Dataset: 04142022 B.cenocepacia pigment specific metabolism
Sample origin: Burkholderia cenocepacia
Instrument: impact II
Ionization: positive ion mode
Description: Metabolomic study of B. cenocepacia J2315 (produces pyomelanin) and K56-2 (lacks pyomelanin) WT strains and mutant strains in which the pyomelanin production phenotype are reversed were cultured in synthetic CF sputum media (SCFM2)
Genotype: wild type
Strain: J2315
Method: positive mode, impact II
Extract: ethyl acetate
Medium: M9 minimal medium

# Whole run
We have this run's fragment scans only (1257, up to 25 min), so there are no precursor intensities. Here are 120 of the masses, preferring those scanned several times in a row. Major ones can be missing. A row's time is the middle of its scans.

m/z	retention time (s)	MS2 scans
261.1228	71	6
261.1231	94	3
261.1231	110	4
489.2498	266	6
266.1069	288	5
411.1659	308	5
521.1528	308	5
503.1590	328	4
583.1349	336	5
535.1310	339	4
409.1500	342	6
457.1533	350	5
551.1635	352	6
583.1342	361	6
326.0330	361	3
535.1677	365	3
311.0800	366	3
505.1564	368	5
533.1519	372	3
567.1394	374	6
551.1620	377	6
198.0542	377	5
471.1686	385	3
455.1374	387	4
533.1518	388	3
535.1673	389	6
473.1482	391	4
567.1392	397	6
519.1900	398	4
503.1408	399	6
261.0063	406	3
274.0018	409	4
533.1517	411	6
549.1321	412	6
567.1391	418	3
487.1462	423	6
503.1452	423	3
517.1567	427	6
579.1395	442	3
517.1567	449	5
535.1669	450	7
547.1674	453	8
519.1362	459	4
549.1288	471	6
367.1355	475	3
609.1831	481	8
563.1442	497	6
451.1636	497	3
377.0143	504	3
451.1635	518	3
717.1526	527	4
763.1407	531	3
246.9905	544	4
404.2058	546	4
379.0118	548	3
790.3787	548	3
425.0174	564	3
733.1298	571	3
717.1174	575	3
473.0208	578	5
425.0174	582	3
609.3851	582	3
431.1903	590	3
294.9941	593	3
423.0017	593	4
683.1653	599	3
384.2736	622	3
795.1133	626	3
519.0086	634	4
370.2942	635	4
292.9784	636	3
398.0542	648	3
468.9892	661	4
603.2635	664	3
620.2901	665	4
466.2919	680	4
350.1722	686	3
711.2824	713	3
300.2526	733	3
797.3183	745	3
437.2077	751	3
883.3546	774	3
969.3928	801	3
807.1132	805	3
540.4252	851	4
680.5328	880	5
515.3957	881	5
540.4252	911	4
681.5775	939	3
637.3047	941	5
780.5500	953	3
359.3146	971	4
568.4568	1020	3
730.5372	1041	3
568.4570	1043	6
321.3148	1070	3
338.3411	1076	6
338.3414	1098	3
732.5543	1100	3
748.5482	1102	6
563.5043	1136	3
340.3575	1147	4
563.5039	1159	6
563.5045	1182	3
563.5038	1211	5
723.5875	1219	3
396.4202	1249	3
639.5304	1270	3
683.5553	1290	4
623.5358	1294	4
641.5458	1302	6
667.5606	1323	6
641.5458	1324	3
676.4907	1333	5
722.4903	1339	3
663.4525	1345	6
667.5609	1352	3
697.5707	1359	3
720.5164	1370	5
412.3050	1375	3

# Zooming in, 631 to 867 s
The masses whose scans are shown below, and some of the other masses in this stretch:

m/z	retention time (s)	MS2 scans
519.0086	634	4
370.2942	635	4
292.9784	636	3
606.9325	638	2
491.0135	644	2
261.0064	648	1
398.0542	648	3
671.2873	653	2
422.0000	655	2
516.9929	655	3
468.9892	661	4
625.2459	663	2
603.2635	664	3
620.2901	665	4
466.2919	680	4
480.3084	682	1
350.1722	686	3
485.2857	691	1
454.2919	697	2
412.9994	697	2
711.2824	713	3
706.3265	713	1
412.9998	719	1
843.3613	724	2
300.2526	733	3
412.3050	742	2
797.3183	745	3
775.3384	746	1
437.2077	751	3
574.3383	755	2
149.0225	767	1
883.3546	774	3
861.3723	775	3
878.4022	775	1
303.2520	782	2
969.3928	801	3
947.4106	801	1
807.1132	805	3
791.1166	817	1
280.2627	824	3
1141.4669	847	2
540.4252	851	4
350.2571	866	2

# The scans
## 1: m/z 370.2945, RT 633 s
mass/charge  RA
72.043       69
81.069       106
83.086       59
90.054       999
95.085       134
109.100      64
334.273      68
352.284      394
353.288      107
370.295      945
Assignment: The ion is C21H40NO4+.
Peaks:
- 370.295 precursor
- 352.284 C21H38NO3+
- 334.273 C21H36NO2+
- 109.100 C8H13+
- 95.085 C7H11+
- 90.054 C3H8NO2+
- 83.086 C6H11+
- 81.069 C6H9+
- 72.043 C3H6NO+

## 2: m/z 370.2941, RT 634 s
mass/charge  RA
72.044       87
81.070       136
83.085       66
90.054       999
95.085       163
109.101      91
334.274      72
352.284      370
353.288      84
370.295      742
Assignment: The ion is C21H40NO4+.
Peaks:
- 370.295 precursor
- 352.284 C21H38NO3+
- 334.274 C21H36NO2+
- 109.101 C8H13+
- 95.085 C7H11+
- 90.054 C3H8NO2+
- 83.085 C6H11+
- 81.070 C6H9+
- 72.044 C3H6NO+

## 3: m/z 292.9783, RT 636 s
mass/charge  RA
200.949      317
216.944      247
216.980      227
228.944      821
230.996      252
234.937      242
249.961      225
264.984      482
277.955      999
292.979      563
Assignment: Likely inorganic or metal-containing ion.

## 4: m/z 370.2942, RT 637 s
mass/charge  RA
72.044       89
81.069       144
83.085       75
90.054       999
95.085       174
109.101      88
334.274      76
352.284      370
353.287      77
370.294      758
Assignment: The ion is C21H40NO4+.
Peaks:
- 370.294 precursor
- 352.284 C21H38NO3+
- 334.274 C21H36NO2+
- 109.101 C8H13+
- 95.085 C7H11+
- 90.054 C3H8NO2+
- 83.085 C6H11+
- 81.069 C6H9+
- 72.044 C3H6NO+

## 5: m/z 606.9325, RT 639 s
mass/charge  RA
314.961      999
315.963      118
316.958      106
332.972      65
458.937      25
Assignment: Likely inorganic or metal-containing ion.

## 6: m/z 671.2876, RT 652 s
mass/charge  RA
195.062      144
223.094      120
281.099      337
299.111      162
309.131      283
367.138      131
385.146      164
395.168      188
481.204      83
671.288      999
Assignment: C30H48NaO15+; most likely C30H48O15 as [M+Na]+. No structure assigned. Likely class: Carboxylic acids and derivatives.
Peaks:
- 671.288 precursor
- 223.094 C10H16NaO4+
- 195.062 C8H12NaO4+

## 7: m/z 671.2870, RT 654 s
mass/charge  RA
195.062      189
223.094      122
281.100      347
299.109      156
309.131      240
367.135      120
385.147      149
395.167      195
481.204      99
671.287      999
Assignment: C30H48NaO15+; most likely C30H48O15 as [M+Na]+. No structure assigned.
Peaks:
- 671.287 precursor
- 299.109 C12H20NaO7+
- 223.094 C10H16NaO4+
- 195.062 C8H12NaO4+

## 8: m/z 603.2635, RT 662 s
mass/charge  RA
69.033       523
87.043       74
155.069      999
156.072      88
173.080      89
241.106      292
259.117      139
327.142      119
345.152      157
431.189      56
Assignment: C28H43O14+; most likely C28H42O14 as [M+H]+. No structure assigned.
Ranked candidates:
- CC1CC(=O)OC(C)CC(=O)OC(C)CC(=O)OC(C)CC(=O)OC(C)CC(=O)OC(C)CC(=O)OC(C)CC(=O)O1 as [M+H]+, p=0.49
- CC(O)CC(=O)OC(C)CC(=O)OC(C)CC(=O)OC(C)CC(=O)OC(C)CC(=O)OC(C)CC(=O)OC(C)CC(=O)O as [M+H-H2O]+, p=0.12
- none of these, p=0.39
Peaks:
- 431.189 C20H31O10+
- 345.152 C16H25O8+
- 327.142 C16H23O7+
- 259.117 C12H19O6+
- 241.106 C12H17O5+
- 173.080 C8H13O4+
- 155.069 C8H11O3+
- 87.043 C4H7O2+
- 69.033 C4H5O+

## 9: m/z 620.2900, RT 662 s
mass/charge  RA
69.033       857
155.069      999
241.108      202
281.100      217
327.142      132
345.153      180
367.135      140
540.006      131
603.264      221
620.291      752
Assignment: Comes out with scan 8, and together they fit one molecule, C28H42O14, as [M+H]+ there and [M+NH4]+ here. Tentatively CC1CC(=O)OC(C)CC(=O)OC(C)CC(=O)OC(C)CC(=O)OC(C)CC(=O)OC(C)CC(=O)OC(C)CC(=O)O1 (C28H42O14, [M+NH4]+).
Ranked candidates for C28H42O14 [M+NH4]+:
- CC1CC(=O)OC(C)CC(=O)OC(C)CC(=O)OC(C)CC(=O)OC(C)CC(=O)OC(C)CC(=O)OC(C)CC(=O)O1, p=0.64
- none of these, p=0.36
Peaks:
- 620.291 precursor
- 603.264 C28H43O14+
- 367.135 C18H23O8+
- 345.153 C16H25O8+
- 327.142 C16H23O7+
- 281.100 C14H17O6+
- 241.108 C12H17O5+
- 155.069 C8H11O3+
- 69.033 C4H5O+

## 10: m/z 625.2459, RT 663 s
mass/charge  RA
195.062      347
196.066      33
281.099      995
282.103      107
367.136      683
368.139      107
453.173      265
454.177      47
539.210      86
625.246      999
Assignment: Elutes with scan 9, and the two masses fit one molecule, C28H42O14, as [M+NH4]+ there and [M+Na]+ here. Tentatively CC1CC(=O)OC(C)CC(=O)OC(C)CC(=O)OC(C)CC(=O)OC(C)CC(=O)OC(C)CC(=O)OC(C)CC(=O)O1 (C28H42O14, [M+Na]+). Likely class: Carboxylic acids and derivatives.
Ranked candidates for C28H42O14 [M+Na]+:
- CC1CC(=O)OC(C)CC(=O)OC(C)CC(=O)OC(C)CC(=O)OC(C)CC(=O)OC(C)CC(=O)OC(C)CC(=O)O1, p=0.59
- CCC1OC(=O)C(CC)OC(=O)C(CC)OC(=O)C(CC)OC(=O)C(CC)OC(=O)C(CC)OC(=O)C(CC)OC1=O, p=0.06
- none of these, p=0.35
Peaks:
- 625.246 precursor
- 195.062 C8H12NaO4+

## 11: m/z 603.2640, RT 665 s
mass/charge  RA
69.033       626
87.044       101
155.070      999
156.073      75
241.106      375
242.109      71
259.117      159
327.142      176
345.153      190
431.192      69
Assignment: Elutes with scan 9, and together they fit one molecule, C28H42O14, as [M+NH4]+ there and [M+H]+ here. The ion is then C28H43O14+.
Ranked candidates:
- CC1CC(=O)OC(C)CC(=O)OC(C)CC(=O)OC(C)CC(=O)OC(C)CC(=O)OC(C)CC(=O)OC(C)CC(=O)O1 as [M+H]+, p=0.49
- CC(O)CC(=O)OC(C)CC(=O)OC(C)CC(=O)OC(C)CC(=O)OC(C)CC(=O)OC(C)CC(=O)OC(C)CC(=O)O as [M+H-H2O]+, p=0.12
- none of these, p=0.39
Peaks:
- 431.192 C20H31O10+
- 345.153 C16H25O8+
- 327.142 C16H23O7+
- 259.117 C12H19O6+
- 241.106 C12H17O5+
- 155.070 C8H11O3+
- 87.044 C4H7O2+
- 69.033 C4H5O+

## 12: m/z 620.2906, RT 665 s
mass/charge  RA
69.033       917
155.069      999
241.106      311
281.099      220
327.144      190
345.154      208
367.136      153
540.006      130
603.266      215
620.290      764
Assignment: Appears at about the same time as scan 8, and together they fit one molecule, C28H42O14, as [M+H]+ there and [M+NH4]+ here. Tentatively CC1CC(=O)OC(C)CC(=O)OC(C)CC(=O)OC(C)CC(=O)OC(C)CC(=O)OC(C)CC(=O)OC(C)CC(=O)O1 (C28H42O14, [M+NH4]+).
Ranked candidates for C28H42O14 [M+NH4]+:
- CC1CC(=O)OC(C)CC(=O)OC(C)CC(=O)OC(C)CC(=O)OC(C)CC(=O)OC(C)CC(=O)OC(C)CC(=O)O1, p=0.64
- none of these, p=0.36
Peaks:
- 620.290 precursor
- 603.266 C28H43O14+
- 367.136 C18H23O8+
- 345.154 C16H25O8+
- 327.144 C16H23O7+
- 281.099 C14H17O6+
- 241.106 C12H17O5+
- 155.069 C8H11O3+
- 69.033 C4H5O+

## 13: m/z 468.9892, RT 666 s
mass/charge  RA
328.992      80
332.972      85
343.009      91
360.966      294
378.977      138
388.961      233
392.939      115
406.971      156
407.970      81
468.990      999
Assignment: Likely inorganic or metal-containing ion. A better scan would help confirm this.

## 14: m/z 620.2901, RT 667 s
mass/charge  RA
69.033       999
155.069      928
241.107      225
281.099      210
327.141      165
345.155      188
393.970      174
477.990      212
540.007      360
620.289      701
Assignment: Appears at about the same time as scan 8, and together they fit one molecule, C28H42O14, as [M+H]+ there and [M+NH4]+ here. Tentatively CC1CC(=O)OC(C)CC(=O)OC(C)CC(=O)OC(C)CC(=O)OC(C)CC(=O)OC(C)CC(=O)OC(C)CC(=O)O1 (C28H42O14, [M+NH4]+).
Ranked candidates for C28H42O14 [M+NH4]+:
- CC1CC(=O)OC(C)CC(=O)OC(C)CC(=O)OC(C)CC(=O)OC(C)CC(=O)OC(C)CC(=O)OC(C)CC(=O)O1, p=0.64
- none of these, p=0.36
Peaks:
- 620.289 precursor
- 345.155 C16H25O8+
- 327.141 C16H23O7+
- 281.099 C14H17O6+
- 241.107 C12H17O5+
- 155.069 C8H11O3+
- 69.033 C4H5O+

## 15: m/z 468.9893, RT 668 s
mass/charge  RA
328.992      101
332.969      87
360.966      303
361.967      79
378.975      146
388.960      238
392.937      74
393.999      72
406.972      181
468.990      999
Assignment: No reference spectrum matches. No confident formula.

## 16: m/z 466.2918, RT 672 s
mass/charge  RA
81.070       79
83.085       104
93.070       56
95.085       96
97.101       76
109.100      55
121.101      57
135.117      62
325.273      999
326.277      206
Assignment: Fragments are those of a lysophosphatidylethanolamine. Mass fits LPE 17:1, C22H44NO7P, as [M+H]+.
Peaks:
- 325.273 C20H37O3+
- 135.117 C10H15+
- 121.101 C9H13+
- 109.100 C8H13+
- 97.101 C7H13+
- 95.085 C7H11+
- 93.070 C7H9+
- 83.085 C6H11+
- 81.070 C6H9+

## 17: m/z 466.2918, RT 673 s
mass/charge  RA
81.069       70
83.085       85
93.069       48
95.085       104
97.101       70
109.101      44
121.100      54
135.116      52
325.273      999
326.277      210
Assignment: LPE 17:1, C22H44NO7P, [M+H]+; lysophosphatidylethanolamine by its class-specific fragments.
Peaks:
- 325.273 C20H37O3+
- 135.116 C10H15+
- 121.100 C9H13+
- 109.101 C8H13+
- 97.101 C7H13+
- 95.085 C7H11+
- 93.069 C7H9+
- 83.085 C6H11+
- 81.069 C6H9+

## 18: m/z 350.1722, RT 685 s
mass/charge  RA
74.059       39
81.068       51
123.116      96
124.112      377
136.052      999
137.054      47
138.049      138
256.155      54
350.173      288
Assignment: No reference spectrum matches. Tentative formulas, best first: C14H28N3O5S+ 0.08. Small ions: 124.112 C8H14N+, 123.116 C9H15+.

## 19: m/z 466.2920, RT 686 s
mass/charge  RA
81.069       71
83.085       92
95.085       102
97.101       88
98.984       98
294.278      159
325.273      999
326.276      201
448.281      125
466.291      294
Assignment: Level 3: LPE 17:1 | C22H44NO7P | [M+H]+.
Peaks:
- 466.291 precursor
- 448.281 C22H43NO6P+
- 325.273 C20H37O3+
- 294.278 C19H36NO+
- 98.984 H4O4P+
- 97.101 C7H13+
- 95.085 C7H11+
- 83.085 C6H11+
- 81.069 C6H9+

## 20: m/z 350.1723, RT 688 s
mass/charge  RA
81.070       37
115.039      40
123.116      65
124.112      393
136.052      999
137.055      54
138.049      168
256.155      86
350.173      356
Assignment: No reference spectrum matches. Tentative formulas, best first: C14H28N3O5S+ 0.10. Small ions: 124.112 C8H14N+, 123.116 C9H15+.

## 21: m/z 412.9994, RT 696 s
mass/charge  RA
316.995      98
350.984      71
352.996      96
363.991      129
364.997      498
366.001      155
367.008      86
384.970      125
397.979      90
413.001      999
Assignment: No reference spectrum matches. No confident formula. Precursor loses C2H4 to 384.970, CH4S to 364.997.

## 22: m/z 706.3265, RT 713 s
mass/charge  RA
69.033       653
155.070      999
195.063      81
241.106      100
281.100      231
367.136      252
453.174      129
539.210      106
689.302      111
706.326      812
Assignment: C32H52NO16+; most likely C32H48O16 as [M+NH4]+. No structure assigned. This ion alone may not settle the call.
Peaks:
- 706.326 precursor
- 689.302 C32H49O16+
- 453.174 C22H29O10+
- 367.136 C18H23O8+
- 281.100 C14H17O6+
- 241.106 C12H17O5+
- 155.070 C8H11O3+
- 69.033 C4H5O+

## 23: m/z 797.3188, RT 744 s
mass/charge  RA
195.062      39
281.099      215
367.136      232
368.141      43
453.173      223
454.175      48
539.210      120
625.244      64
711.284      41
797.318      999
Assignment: C36H54NaO18+; most likely C36H54O18 as [M+Na]+. No structure assigned. Likely class: Carboxylic acids and derivatives.
Ranked candidates for C36H54O18 [M+Na]+:
- CC1CC(=O)OC(C)CC(=O)OC(C)CC(=O)OC(C)CC(=O)OC(C)CC(=O)OC(C)CC(=O)OC(C)CC(=O)OC(C)CC(=O)OC(C)CC(=O)O1 (in silico), p=0.18
- none of these, p=0.82
Peaks:
- 797.318 precursor
- 195.062 C8H12NaO4+

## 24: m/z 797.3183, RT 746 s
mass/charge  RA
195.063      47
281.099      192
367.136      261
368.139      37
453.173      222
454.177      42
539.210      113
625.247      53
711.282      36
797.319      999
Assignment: C36H54NaO18+; most likely C36H54O18 as [M+Na]+. No structure assigned. Likely class: Carboxylic acids and derivatives.
Ranked candidates for C36H54O18 [M+Na]+:
- CC1CC(=O)OC(C)CC(=O)OC(C)CC(=O)OC(C)CC(=O)OC(C)CC(=O)OC(C)CC(=O)OC(C)CC(=O)OC(C)CC(=O)OC(C)CC(=O)O1 (in silico), p=0.18
- none of these, p=0.82
Peaks:
- 797.319 precursor
- 195.063 C8H12NaO4+

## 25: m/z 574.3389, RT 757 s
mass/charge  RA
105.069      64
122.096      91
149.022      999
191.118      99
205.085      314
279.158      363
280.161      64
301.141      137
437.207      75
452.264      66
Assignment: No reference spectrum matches. No confident formula. Small ions: 122.096 C8H12N+, 105.069 C8H9+.

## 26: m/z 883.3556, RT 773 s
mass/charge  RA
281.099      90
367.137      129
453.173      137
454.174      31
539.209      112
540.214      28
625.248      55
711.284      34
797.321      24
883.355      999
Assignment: Best ion formula, uncertain: C40H60NaO20+. Likely class: Carboxylic acids and derivatives.

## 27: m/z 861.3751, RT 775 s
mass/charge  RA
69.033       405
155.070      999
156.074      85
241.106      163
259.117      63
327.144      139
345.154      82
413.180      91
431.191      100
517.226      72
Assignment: Best ion formula, uncertain: C40H61O20+.
Ranked candidates:
- CC(O)CC(=O)OC(C)CC(=O)OC(C)CC(=O)OC(C)CC(=O)OC(C)CC(=O)OC(C)CC(=O)OC(C)CC(=O)OC(C)CC(=O)OC(C)CC(=O)OC(C)CC(=O)O as [M+H-H2O]+, p=0.10
- CC1CC(=O)OC(C)CC(=O)OC(C)CC(=O)OC(C)CC(=O)OC(C)CC(=O)OC(C)CC(=O)OC(C)CC(=O)OC(C)CC(=O)OC(C)CC(=O)OC(C)CC(=O)O1 as [M+H]+ (in silico), p=0.09
- none of these, p=0.81
Peaks:
- 517.226 C24H37O12+
- 431.191 C20H31O10+
- 413.180 C20H29O9+
- 345.154 C16H25O8+
- 327.144 C16H23O7+
- 259.117 C12H19O6+
- 241.106 C12H17O5+
- 155.070 C8H11O3+
- 69.033 C4H5O+

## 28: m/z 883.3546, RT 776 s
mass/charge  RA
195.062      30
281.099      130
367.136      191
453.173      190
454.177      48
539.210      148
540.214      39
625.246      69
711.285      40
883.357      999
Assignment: Best ion formula, uncertain: C40H60NaO20+. Likely class: Carboxylic acids and derivatives.
Peaks:
- 883.357 precursor
- 195.062 C8H12NaO4+

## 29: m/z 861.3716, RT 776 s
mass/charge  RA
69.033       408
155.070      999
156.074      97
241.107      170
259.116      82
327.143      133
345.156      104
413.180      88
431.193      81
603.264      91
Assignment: Best ion formula, uncertain: C40H61O20+.
Ranked candidates:
- CC(O)CC(=O)OC(C)CC(=O)OC(C)CC(=O)OC(C)CC(=O)OC(C)CC(=O)OC(C)CC(=O)OC(C)CC(=O)OC(C)CC(=O)OC(C)CC(=O)OC(C)CC(=O)O as [M+H-H2O]+, p=0.10
- CC1CC(=O)OC(C)CC(=O)OC(C)CC(=O)OC(C)CC(=O)OC(C)CC(=O)OC(C)CC(=O)OC(C)CC(=O)OC(C)CC(=O)OC(C)CC(=O)OC(C)CC(=O)O1 as [M+H]+ (in silico), p=0.09
- none of these, p=0.81
Peaks:
- 603.264 C28H43O14+
- 431.193 C20H31O10+
- 413.180 C20H29O9+
- 345.156 C16H25O8+
- 327.143 C16H23O7+
- 259.116 C12H19O6+
- 241.107 C12H17O5+
- 155.070 C8H11O3+
- 69.033 C4H5O+

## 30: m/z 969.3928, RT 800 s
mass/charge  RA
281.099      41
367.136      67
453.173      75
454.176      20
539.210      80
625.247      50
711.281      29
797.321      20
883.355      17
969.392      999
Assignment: C44H66NaO22+; most likely C44H66O22 as [M+Na]+. No structure assigned.
Ranked candidates for C44H66O22 [M+Na]+:
- CC1CC(=O)OC(C)CC(=O)OC(C)CC(=O)OC(C)CC(=O)OC(C)CC(=O)OC(C)CC(=O)OC(C)CC(=O)OC(C)CC(=O)OC(C)CC(=O)OC(C)CC(=O)OC(C)CC(=O)O1 (in silico), p=0.18
- none of these, p=0.82

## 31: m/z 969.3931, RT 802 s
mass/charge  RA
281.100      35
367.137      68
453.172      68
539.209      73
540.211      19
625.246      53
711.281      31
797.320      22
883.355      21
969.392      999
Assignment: C44H66NaO22+; most likely C44H66O22 as [M+Na]+. No structure assigned.
Ranked candidates for C44H66O22 [M+Na]+:
- CC1CC(=O)OC(C)CC(=O)OC(C)CC(=O)OC(C)CC(=O)OC(C)CC(=O)OC(C)CC(=O)OC(C)CC(=O)OC(C)CC(=O)OC(C)CC(=O)OC(C)CC(=O)OC(C)CC(=O)O1 (in silico), p=0.18
- none of these, p=0.82

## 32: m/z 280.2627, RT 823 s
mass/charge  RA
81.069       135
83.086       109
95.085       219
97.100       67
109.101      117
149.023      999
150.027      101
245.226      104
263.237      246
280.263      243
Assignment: The ion is C18H34NO+.

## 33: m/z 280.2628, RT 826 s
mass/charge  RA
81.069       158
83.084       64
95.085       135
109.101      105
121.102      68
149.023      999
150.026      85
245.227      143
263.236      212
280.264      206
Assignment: Best ion formula, uncertain: C18H34NO+. Some main peaks are unassigned, so the spectrum may be mixed.

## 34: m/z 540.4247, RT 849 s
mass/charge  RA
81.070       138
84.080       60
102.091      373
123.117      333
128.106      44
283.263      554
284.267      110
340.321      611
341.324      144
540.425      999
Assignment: C31H58NO6+; most likely C31H57NO6 as [M+H]+. No structure assigned. Likely class: Fatty Acyls.
Ranked candidates for C31H57NO6 [M+H]+:
- CCCCCCCCCCCCCCCC(=O)OCCN1C(C)(C)CC(OC(=O)CCC(=O)O)CC1(C)C (in silico), p=0.23
- none of these, p=0.77
Peaks:
- 540.425 precursor
- 340.321 C21H42NO2+
- 283.263 C18H35O2+
- 128.106 C7H14NO+
- 123.117 C9H15+
- 102.091 C5H12NO+
- 84.080 C5H10N+
- 81.070 C6H9+

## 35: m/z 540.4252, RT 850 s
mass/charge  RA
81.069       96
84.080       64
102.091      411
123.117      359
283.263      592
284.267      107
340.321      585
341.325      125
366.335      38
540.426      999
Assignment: C31H58NO6+; most likely C31H57NO6 as [M+H]+. No structure assigned. Likely class: Fatty Acyls.
Ranked candidates for C31H57NO6 [M+H]+:
- CCCCCCCCCCCCCCCC(=O)OCCN1C(C)(C)CC(OC(=O)CCC(=O)O)CC1(C)C (in silico), p=0.23
- none of these, p=0.77
Peaks:
- 540.426 precursor
- 366.335 C23H44NO2+
- 340.321 C21H42NO2+
- 283.263 C18H35O2+
- 123.117 C9H15+
- 102.091 C5H12NO+
- 84.080 C5H10N+
- 81.069 C6H9+

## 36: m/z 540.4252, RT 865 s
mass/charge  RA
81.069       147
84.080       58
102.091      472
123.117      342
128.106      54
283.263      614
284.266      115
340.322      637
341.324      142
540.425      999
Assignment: C31H58NO6+; most likely C31H57NO6 as [M+H]+. No structure assigned. Likely class: Fatty Acyls.
Ranked candidates for C31H57NO6 [M+H]+:
- CCCCCCCCCCCCCCCC(=O)OCCN1C(C)(C)CC(OC(=O)CCC(=O)O)CC1(C)C (in silico), p=0.23
- none of these, p=0.77
Peaks:
- 540.425 precursor
- 340.322 C21H42NO2+
- 283.263 C18H35O2+
- 128.106 C7H14NO+
- 123.117 C9H15+
- 102.091 C5H12NO+
- 84.080 C5H10N+
- 81.069 C6H9+

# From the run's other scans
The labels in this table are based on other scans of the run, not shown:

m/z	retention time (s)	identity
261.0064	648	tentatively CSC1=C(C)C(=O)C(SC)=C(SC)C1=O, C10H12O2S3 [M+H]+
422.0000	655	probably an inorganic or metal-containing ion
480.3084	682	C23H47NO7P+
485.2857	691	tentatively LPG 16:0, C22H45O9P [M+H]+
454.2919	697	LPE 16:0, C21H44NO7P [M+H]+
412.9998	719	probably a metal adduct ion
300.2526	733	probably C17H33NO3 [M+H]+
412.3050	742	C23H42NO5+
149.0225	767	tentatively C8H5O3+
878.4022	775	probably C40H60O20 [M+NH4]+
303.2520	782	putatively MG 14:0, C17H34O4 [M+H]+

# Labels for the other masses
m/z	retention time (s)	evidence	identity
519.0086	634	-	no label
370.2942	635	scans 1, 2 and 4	C21H40NO4+
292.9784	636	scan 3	probably an inorganic or metal-containing ion
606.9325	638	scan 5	probably an inorganic or metal-containing ion
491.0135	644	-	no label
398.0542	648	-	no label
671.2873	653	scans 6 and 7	probably C30H48O15 [M+Na]+
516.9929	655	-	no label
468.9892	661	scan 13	probably an inorganic or metal-containing ion
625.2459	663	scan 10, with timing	probably [M+Na]+ of the molecule that gives 620.2901 (C28H42O14), usually a lab contaminant
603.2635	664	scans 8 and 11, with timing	probably [M+H]+ of the molecule that gives 620.2901 (C28H42O14), usually a lab contaminant
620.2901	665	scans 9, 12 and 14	tentatively CC1CC(=O)OC(C)CC(=O)OC(C)CC(=O)OC(C)CC(=O)OC(C)CC(=O)OC(C)CC(=O)OC(C)CC(=O)O1, C28H42O14 [M+NH4]+, usually a lab contaminant
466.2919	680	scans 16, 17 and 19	LPE 17:1, C22H44NO7P [M+H]+
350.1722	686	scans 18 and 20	no label
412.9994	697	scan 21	no label
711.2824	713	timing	probably [M+Na]+ of the molecule that gives 706.3265 (C32H48O16)
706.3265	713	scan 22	probably C32H48O16 [M+NH4]+
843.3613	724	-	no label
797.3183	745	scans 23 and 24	probably C36H54O18 [M+Na]+
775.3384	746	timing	probably [M+H]+ of the molecule that gives 797.3183 (C36H54O18)
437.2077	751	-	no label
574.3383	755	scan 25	no label
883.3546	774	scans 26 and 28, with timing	probably [M+Na]+ of the molecule that gives 878.4022 (C40H60O20)
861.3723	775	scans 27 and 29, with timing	probably [M+H]+ of the molecule that gives 878.4022 (C40H60O20)
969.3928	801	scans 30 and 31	probably C44H66O22 [M+Na]+
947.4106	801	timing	probably [M+H]+ of the molecule that gives 969.3928 (C44H66O22)
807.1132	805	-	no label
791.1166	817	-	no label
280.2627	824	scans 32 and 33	probably C18H34NO+
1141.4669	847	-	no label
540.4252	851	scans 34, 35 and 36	probably C31H57NO6 [M+H]+
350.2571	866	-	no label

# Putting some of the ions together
- At 665 s, 3 masses probably come from one molecule, tentatively CC1CC(=O)OC(C)CC(=O)OC(C)CC(=O)OC(C)CC(=O)OC(C)CC(=O)OC(C)CC(=O)OC(C)CC(=O)O1 (C28H42O14), usually a lab contaminant: 620.2901 [M+NH4]+, 603.2635 [M+H]+ and 625.2459 [M+Na]+.
- At 713 s, 2 masses probably come from one molecule, C32H48O16: 706.3265 [M+NH4]+ and 711.2824 [M+Na]+.
- At 745 s, 2 masses probably come from one molecule, C36H54O18: 797.3183 [M+Na]+ and 775.3384 [M+H]+.
- At 775 s, 3 masses probably come from one molecule, C40H60O20: 878.4022 [M+NH4]+, 861.3723 [M+H]+ and 883.3546 [M+Na]+.
- At 801 s, 2 masses probably come from one molecule, C44H66O22: 969.3928 [M+Na]+ and 947.4106 [M+H]+.